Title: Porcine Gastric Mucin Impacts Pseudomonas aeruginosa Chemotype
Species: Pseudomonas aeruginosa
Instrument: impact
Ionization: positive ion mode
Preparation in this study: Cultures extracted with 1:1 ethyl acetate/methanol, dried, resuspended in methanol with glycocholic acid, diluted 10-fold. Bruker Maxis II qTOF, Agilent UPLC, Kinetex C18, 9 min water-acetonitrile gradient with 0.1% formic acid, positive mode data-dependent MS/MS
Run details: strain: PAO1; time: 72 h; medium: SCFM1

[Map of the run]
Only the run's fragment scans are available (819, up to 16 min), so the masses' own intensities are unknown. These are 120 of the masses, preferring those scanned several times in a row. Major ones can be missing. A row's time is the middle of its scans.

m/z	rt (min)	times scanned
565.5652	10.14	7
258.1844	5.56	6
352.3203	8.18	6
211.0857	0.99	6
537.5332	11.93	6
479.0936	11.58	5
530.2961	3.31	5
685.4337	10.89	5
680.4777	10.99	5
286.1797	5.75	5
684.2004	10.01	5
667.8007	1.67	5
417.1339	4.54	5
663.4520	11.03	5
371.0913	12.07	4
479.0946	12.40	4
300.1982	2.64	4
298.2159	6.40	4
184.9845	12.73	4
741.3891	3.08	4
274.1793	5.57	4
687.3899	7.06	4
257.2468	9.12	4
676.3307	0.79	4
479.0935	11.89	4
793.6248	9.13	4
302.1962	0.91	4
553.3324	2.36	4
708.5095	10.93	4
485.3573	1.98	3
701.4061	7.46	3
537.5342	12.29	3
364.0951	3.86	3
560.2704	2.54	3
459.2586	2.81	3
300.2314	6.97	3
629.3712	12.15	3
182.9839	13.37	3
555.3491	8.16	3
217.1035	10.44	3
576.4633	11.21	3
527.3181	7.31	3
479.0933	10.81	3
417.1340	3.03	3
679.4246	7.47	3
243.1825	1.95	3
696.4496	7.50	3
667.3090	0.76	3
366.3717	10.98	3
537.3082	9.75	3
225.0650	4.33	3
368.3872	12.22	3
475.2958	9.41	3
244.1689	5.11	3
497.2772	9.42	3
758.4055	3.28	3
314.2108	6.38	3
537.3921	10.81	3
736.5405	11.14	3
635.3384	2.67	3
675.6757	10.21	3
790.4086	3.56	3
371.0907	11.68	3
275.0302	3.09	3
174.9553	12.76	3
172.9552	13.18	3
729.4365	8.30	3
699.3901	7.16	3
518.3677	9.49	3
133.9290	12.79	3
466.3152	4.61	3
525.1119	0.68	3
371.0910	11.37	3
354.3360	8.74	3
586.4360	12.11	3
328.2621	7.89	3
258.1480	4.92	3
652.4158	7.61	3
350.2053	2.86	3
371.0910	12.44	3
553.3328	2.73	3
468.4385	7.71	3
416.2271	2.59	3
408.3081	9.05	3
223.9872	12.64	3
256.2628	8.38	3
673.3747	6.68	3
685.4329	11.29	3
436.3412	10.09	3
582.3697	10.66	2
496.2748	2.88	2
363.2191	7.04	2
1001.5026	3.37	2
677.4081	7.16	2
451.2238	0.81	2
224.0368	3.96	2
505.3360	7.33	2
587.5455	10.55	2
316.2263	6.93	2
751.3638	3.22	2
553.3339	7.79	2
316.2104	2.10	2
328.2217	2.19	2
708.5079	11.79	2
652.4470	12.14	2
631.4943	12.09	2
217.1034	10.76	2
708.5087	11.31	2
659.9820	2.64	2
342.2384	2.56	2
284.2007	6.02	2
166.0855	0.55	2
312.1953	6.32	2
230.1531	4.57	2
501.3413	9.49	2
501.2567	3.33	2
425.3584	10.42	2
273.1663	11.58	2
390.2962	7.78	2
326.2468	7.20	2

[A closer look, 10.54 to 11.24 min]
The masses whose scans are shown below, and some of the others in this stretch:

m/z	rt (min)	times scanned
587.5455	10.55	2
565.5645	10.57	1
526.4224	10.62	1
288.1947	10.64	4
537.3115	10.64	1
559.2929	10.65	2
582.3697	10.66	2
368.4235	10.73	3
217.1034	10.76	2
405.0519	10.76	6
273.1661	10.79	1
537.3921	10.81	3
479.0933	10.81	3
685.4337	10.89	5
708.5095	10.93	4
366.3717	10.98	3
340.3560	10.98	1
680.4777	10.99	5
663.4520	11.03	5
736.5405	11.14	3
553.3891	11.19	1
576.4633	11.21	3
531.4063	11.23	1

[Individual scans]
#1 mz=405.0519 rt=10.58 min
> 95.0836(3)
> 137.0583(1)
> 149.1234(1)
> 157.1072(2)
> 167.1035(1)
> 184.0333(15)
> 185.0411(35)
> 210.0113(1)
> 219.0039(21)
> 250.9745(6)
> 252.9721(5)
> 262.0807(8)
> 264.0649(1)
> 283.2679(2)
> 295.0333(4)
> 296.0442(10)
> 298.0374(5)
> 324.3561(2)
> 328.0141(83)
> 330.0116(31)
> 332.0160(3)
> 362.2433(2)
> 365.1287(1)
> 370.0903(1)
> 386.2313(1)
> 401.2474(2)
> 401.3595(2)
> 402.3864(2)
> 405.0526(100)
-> Ion C24H18ClS2+, likely [M]+ of C24H18ClS2; structure open.
Fragment ions:
- 184.0333 = C12H8S+•
- 185.0411 = C12H9S+
- 250.9745 = C12H8ClS2+
- 295.0333 = C18H12ClS+
- 328.0141 = C18H13ClS2+•
- 405.0526 = precursor
Chance of each structure for C24H18ClS2 [M]+:
- Clc1ccc(Sc2ccc([S+](c3ccccc3)c3ccccc3)cc2)cc1 (in silico) 0.18
- (4-chlorophenyl)-phenyl-(4-phenylsulfanylphenyl)sulfanium, Clc1ccc([S+](c2ccccc2)c2ccc(Sc3ccccc3)cc2)cc1 0.08
- none of these 0.74

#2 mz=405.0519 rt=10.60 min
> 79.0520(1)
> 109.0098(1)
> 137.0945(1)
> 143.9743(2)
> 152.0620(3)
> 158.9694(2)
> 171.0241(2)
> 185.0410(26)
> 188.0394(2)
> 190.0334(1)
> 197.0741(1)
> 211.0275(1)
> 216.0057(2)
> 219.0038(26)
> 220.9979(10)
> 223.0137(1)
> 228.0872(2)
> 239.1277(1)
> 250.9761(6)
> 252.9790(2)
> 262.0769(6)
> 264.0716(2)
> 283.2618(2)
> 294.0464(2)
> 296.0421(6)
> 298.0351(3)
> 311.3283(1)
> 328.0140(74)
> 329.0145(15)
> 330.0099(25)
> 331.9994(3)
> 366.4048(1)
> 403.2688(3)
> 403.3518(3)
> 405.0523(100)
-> Ion C24H18ClS2+, likely [M]+ of C24H18ClS2; structure open.
Fragment ions:
- 185.0410 = C12H9S+
- 328.0140 = C18H13ClS2+•
- 405.0523 = precursor
Chance of each structure for C24H18ClS2 [M]+:
- Clc1ccc(Sc2ccc([S+](c3ccccc3)c3ccccc3)cc2)cc1 (in silico) 0.18
- (4-chlorophenyl)-phenyl-(4-phenylsulfanylphenyl)sulfanium, Clc1ccc([S+](c2ccccc2)c2ccc(Sc3ccccc3)cc2)cc1 0.08
- none of these 0.74

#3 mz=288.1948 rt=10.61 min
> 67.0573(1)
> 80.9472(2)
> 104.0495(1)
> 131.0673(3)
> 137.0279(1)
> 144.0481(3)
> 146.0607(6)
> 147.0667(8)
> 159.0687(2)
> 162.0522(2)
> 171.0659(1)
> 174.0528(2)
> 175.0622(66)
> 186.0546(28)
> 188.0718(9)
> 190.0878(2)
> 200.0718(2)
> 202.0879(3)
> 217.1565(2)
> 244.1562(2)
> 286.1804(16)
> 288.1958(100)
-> Ion formula C18H26NO2+; adduct and structure open. Likely class: Quinolines and derivatives. This scan alone may not settle the call.
Fragment ions:
- 147.0667 = C9H9NO+•
- 175.0622 = C10H9NO2+•
- 288.1958 = precursor

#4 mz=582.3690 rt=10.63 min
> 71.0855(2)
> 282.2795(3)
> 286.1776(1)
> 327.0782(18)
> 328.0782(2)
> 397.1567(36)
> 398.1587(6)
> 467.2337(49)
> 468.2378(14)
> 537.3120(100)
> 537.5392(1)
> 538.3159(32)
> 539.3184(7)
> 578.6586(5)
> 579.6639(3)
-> Mass differences fit C2H7N to 537.3120. Candidate ion formulas, none certain: C35H53NO4P+, score 0.27. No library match.

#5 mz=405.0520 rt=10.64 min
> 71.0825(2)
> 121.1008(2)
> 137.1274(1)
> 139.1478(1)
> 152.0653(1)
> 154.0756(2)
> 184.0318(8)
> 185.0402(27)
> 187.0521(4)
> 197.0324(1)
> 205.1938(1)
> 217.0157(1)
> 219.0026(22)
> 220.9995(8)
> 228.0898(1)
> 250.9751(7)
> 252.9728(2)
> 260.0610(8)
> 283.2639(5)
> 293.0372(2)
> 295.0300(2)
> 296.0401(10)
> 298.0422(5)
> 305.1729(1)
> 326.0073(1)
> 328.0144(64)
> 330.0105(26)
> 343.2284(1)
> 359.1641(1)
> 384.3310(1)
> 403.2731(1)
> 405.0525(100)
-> Ion C24H18ClS2+, likely [M]+ of C24H18ClS2; structure open.
Fragment ions:
- 219.0026 = C12H8ClS+
- 250.9751 = C12H8ClS2+
- 296.0401 = C18H13ClS+•
- 328.0144 = C18H13ClS2+•
- 405.0525 = precursor
Chance of each structure for C24H18ClS2 [M]+:
- Clc1ccc(Sc2ccc([S+](c3ccccc3)c3ccccc3)cc2)cc1 (in silico) 0.18
- (4-chlorophenyl)-phenyl-(4-phenylsulfanylphenyl)sulfanium, Clc1ccc([S+](c2ccccc2)c2ccc(Sc3ccccc3)cc2)cc1 0.08
- none of these 0.74

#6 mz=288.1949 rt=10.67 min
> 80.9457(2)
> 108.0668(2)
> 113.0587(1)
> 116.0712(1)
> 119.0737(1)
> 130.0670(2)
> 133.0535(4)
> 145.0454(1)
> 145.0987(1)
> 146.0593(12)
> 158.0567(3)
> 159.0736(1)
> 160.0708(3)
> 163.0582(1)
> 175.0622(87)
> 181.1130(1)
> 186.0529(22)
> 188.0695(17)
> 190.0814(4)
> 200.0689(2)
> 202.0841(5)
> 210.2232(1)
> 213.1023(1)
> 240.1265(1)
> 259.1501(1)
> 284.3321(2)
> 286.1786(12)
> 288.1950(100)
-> Ion formula C18H26NO2+; adduct and structure open. Likely class: Quinolines and derivatives.
Fragment ions:
- 146.0593 = C9H8NO+
- 175.0622 = C10H9NO2+•
- 188.0695 = C11H10NO2+
- 288.1950 = precursor

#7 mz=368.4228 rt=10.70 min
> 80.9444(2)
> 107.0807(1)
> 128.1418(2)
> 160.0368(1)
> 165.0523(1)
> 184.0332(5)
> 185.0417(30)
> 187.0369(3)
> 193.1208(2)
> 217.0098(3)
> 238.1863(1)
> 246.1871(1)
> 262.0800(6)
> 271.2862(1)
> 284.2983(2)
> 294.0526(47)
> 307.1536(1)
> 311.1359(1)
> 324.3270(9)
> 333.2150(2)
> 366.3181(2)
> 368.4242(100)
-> Best ion formula, uncertain: C25H54N+. This scan alone may not settle the call.

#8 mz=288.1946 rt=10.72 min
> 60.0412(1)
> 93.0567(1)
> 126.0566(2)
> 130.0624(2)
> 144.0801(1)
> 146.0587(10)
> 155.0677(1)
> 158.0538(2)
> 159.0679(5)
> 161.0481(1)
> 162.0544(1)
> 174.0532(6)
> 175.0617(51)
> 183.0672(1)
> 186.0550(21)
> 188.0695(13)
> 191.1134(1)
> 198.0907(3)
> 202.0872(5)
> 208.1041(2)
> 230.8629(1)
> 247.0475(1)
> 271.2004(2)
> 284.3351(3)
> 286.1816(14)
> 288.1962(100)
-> Best ion formula, uncertain: C18H26NO2+. The call may need more than this one scan.
Fragment ions:
- 146.0587 = C9H8NO+
- 175.0617 = C10H9NO2+•
- 188.0695 = C11H10NO2+
- 288.1962 = precursor

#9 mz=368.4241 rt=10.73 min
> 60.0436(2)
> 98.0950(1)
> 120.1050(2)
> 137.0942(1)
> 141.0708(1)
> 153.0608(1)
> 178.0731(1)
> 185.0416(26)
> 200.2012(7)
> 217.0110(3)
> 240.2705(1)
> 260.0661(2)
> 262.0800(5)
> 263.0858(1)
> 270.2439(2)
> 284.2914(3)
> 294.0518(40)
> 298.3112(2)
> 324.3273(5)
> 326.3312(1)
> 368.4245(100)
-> Best ion formula, uncertain: C25H54N+. This scan alone may not settle the call.

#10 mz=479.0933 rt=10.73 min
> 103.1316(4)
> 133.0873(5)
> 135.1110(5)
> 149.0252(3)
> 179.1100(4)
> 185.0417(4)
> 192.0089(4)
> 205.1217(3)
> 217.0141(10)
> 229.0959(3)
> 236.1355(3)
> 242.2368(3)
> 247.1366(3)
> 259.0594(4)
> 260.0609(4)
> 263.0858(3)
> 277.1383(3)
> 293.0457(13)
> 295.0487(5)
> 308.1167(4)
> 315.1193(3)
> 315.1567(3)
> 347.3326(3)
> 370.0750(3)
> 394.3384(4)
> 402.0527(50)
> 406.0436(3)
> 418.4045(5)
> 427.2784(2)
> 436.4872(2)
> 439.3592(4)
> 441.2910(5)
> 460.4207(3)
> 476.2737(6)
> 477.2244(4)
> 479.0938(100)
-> Best ion formula, uncertain: C30H23S3+. This scan alone may not settle the call.
Fragment ions:
- 185.0417 = C12H9S+
- 217.0141 = C12H9S2+
- 259.0594 = C15H15S2+
- 263.0858 = C21H11+
- 293.0457 = C18H13S2+
- 315.1193 = C22H19S+
- 402.0527 = C27H14S2+•
- 479.0938 = precursor
Chance of each structure for C30H23S3 [M]+:
- phenyl-bis(4-phenylsulfanylphenyl)sulfanium, c1ccc(Sc2ccc([S+](c3ccccc3)c3ccc(Sc4ccccc4)cc3)cc2)cc1 0.24
- c1ccc(Sc2ccc(Sc3ccc([S+](c4ccccc4)c4ccccc4)cc3)cc2)cc1 0.05
- none of these 0.71

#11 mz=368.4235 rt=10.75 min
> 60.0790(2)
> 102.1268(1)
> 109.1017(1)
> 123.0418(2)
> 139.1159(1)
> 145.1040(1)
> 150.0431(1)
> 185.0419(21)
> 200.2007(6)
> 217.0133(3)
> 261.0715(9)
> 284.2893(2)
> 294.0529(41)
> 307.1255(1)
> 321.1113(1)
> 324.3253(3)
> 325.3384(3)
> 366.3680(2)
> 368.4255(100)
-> Best ion formula, uncertain: C25H54N+. This scan alone may not settle the call.

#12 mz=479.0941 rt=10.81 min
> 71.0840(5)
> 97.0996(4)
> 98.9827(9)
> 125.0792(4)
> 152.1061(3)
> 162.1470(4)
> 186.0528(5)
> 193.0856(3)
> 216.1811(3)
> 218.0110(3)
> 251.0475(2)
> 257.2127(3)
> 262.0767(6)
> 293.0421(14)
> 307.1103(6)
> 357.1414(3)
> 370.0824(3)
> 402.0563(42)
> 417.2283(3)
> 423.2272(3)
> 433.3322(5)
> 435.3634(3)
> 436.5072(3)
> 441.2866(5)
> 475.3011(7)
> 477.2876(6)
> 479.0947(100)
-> Ion C30H23S3+, likely [M]+ of C30H23S3; structure open. Likely class: Thioethers. This scan alone may not settle the call.
Fragment ions:
- 402.0563 = C24H18S3+•
- 479.0947 = precursor
Chance of each structure for C30H23S3 [M]+:
- phenyl-bis(4-phenylsulfanylphenyl)sulfanium, c1ccc(Sc2ccc([S+](c3ccccc3)c3ccc(Sc4ccccc4)cc3)cc2)cc1 0.41
- c1ccc(Sc2ccc(Sc3ccc([S+](c4ccccc4)c4ccccc4)cc3)cc2)cc1 0.08
- none of these 0.51

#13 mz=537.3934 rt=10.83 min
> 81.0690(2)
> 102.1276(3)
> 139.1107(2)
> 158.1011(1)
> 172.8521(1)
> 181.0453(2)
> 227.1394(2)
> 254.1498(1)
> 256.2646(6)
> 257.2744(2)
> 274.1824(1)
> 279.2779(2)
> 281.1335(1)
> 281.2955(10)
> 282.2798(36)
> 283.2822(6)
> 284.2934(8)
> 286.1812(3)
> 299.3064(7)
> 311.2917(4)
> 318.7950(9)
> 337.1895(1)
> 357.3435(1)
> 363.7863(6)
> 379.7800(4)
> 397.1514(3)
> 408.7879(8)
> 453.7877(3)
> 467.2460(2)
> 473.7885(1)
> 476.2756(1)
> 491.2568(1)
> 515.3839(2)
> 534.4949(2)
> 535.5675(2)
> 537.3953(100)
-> By mass alone: 102.1276 C6H16N+, 81.0690 C6H9+. No formula scored well. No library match.

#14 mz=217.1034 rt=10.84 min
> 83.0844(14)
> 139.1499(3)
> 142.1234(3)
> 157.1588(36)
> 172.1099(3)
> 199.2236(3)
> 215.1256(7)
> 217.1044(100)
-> No formula scored well. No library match.

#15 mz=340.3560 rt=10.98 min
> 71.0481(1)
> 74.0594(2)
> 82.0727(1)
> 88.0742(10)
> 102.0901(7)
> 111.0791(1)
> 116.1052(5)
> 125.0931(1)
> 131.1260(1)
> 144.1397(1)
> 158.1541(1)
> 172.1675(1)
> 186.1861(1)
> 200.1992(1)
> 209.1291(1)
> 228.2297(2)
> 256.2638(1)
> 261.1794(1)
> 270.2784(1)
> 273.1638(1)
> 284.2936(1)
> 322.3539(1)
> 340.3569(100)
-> Ion formula C22H46NO+; adduct and structure open. This scan alone may not settle the call.

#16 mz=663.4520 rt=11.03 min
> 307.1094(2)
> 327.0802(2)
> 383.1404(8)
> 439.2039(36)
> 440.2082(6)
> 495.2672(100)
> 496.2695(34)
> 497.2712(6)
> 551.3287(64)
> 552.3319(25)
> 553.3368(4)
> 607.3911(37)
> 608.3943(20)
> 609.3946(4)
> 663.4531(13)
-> [M+H]+, C42H63O4P, CC(C)(C)c1ccc(OP(=O)(Oc2ccc(C(C)(C)C)cc2C(C)(C)C)Oc2ccc(C(C)(C)C)cc2C(C)(C)C)c(C(C)(C)C)c1, Tris(2,4-di-tert-butylphenyl)phosphate [level 2].
Fragment ions:
- 383.1404 = C22H24O4P+
- 439.2039 = C26H32O4P+
- 551.3287 = C34H48O4P+
- 607.3911 = C38H56O4P+ (loss of C4H8)
- 608.3943 = C38H57O4P+•
- 663.4531 = precursor

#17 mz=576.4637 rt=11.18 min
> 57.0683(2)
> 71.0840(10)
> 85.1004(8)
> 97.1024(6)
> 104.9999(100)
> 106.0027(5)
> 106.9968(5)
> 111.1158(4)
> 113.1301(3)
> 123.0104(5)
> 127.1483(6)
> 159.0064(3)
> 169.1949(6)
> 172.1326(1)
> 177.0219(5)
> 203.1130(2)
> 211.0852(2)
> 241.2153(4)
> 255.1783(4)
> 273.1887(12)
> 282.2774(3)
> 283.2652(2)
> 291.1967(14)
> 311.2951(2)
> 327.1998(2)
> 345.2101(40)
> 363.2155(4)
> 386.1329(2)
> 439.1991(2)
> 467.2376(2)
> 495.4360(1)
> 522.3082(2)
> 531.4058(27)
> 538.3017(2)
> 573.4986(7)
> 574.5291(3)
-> Ion C32H66NO5S+, likely [M+NH4]+ of C32H62O5S; structure open. Likely class: Carboxylic acids and derivatives.
Fragment ions:
- 85.1004 = C6H13+
- 104.9999 = C3H5O2S+
- 106.9968 = C2H3O5+
- 123.0104 = C3H7O3S+
- 127.1483 = C9H19+
- 169.1949 = C12H25+
- 177.0219 = C6H9O4S+
- 273.1887 = C15H29O2S+
- 291.1967 = C15H31O3S+
- 531.4058 = C30H59O5S+ (loss of C2H7N)

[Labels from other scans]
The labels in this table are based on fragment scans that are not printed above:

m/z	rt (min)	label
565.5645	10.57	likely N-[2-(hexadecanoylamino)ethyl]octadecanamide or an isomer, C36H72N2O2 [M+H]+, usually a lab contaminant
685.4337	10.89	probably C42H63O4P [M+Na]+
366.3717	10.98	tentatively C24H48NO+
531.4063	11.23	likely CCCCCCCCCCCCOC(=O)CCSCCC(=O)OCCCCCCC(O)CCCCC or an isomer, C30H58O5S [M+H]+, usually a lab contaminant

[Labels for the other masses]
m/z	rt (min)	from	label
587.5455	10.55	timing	probably [M+Na]+ of the molecule that gives 565.5645 (likely N-[2-(hexadecanoylamino)ethyl]octadecanamide or an isomer), usually a lab contaminant
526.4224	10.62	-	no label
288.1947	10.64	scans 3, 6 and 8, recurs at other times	probably C18H26NO2+ (perhaps background, or a peak's tail)
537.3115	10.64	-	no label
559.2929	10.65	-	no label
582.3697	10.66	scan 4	no label
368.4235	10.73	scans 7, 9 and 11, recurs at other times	tentatively C25H54N+ (perhaps background, or a peak's tail)
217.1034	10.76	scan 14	no label
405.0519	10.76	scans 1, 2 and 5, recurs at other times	probably C24H18ClS2 [M]+ (perhaps background, or a peak's tail)
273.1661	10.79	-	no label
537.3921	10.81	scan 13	no label
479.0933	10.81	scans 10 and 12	probably C30H23S3 [M]+
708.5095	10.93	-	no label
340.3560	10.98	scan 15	probably C22H46NO+
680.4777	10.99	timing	probably [M+NH4]+ of the molecule that gives 663.4520 (putatively Tris(2,4-di-tert-butylphenyl)phosphate), usually a lab contaminant
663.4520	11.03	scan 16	putatively Tris(2,4-di-tert-butylphenyl)phosphate, C42H63O4P [M+H]+, usually a lab contaminant
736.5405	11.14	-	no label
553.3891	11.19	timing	probably [M+Na]+ of the molecule that gives 531.4063 (likely CCCCCCCCCCCCOC(=O)CCSCCC(=O)OCCCCCCC(O)CCCCC or an isomer), usually a lab contaminant
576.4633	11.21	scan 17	probably C32H62O5S [M+NH4]+

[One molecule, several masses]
- At 10.57 min, 2 masses probably come from one molecule, likely N-[2-(hexadecanoylamino)ethyl]octadecanamide or an isomer (C36H72N2O2), usually a lab contaminant: 565.5645 [M+H]+ and 587.5455 [M+Na]+.
- At 11.03 min, 2 masses probably come from one molecule, putatively Tris(2,4-di-tert-butylphenyl)phosphate (C42H63O4P), usually a lab contaminant: 663.4520 [M+H]+ and 680.4777 [M+NH4]+.
- At 11.23 min, 2 masses probably come from one molecule, likely CCCCCCCCCCCCOC(=O)CCSCCC(=O)OCCCCCCC(O)CCCCC or an isomer (C30H58O5S), usually a lab contaminant: 531.4063 [M+H]+ and 553.3891 [M+Na]+.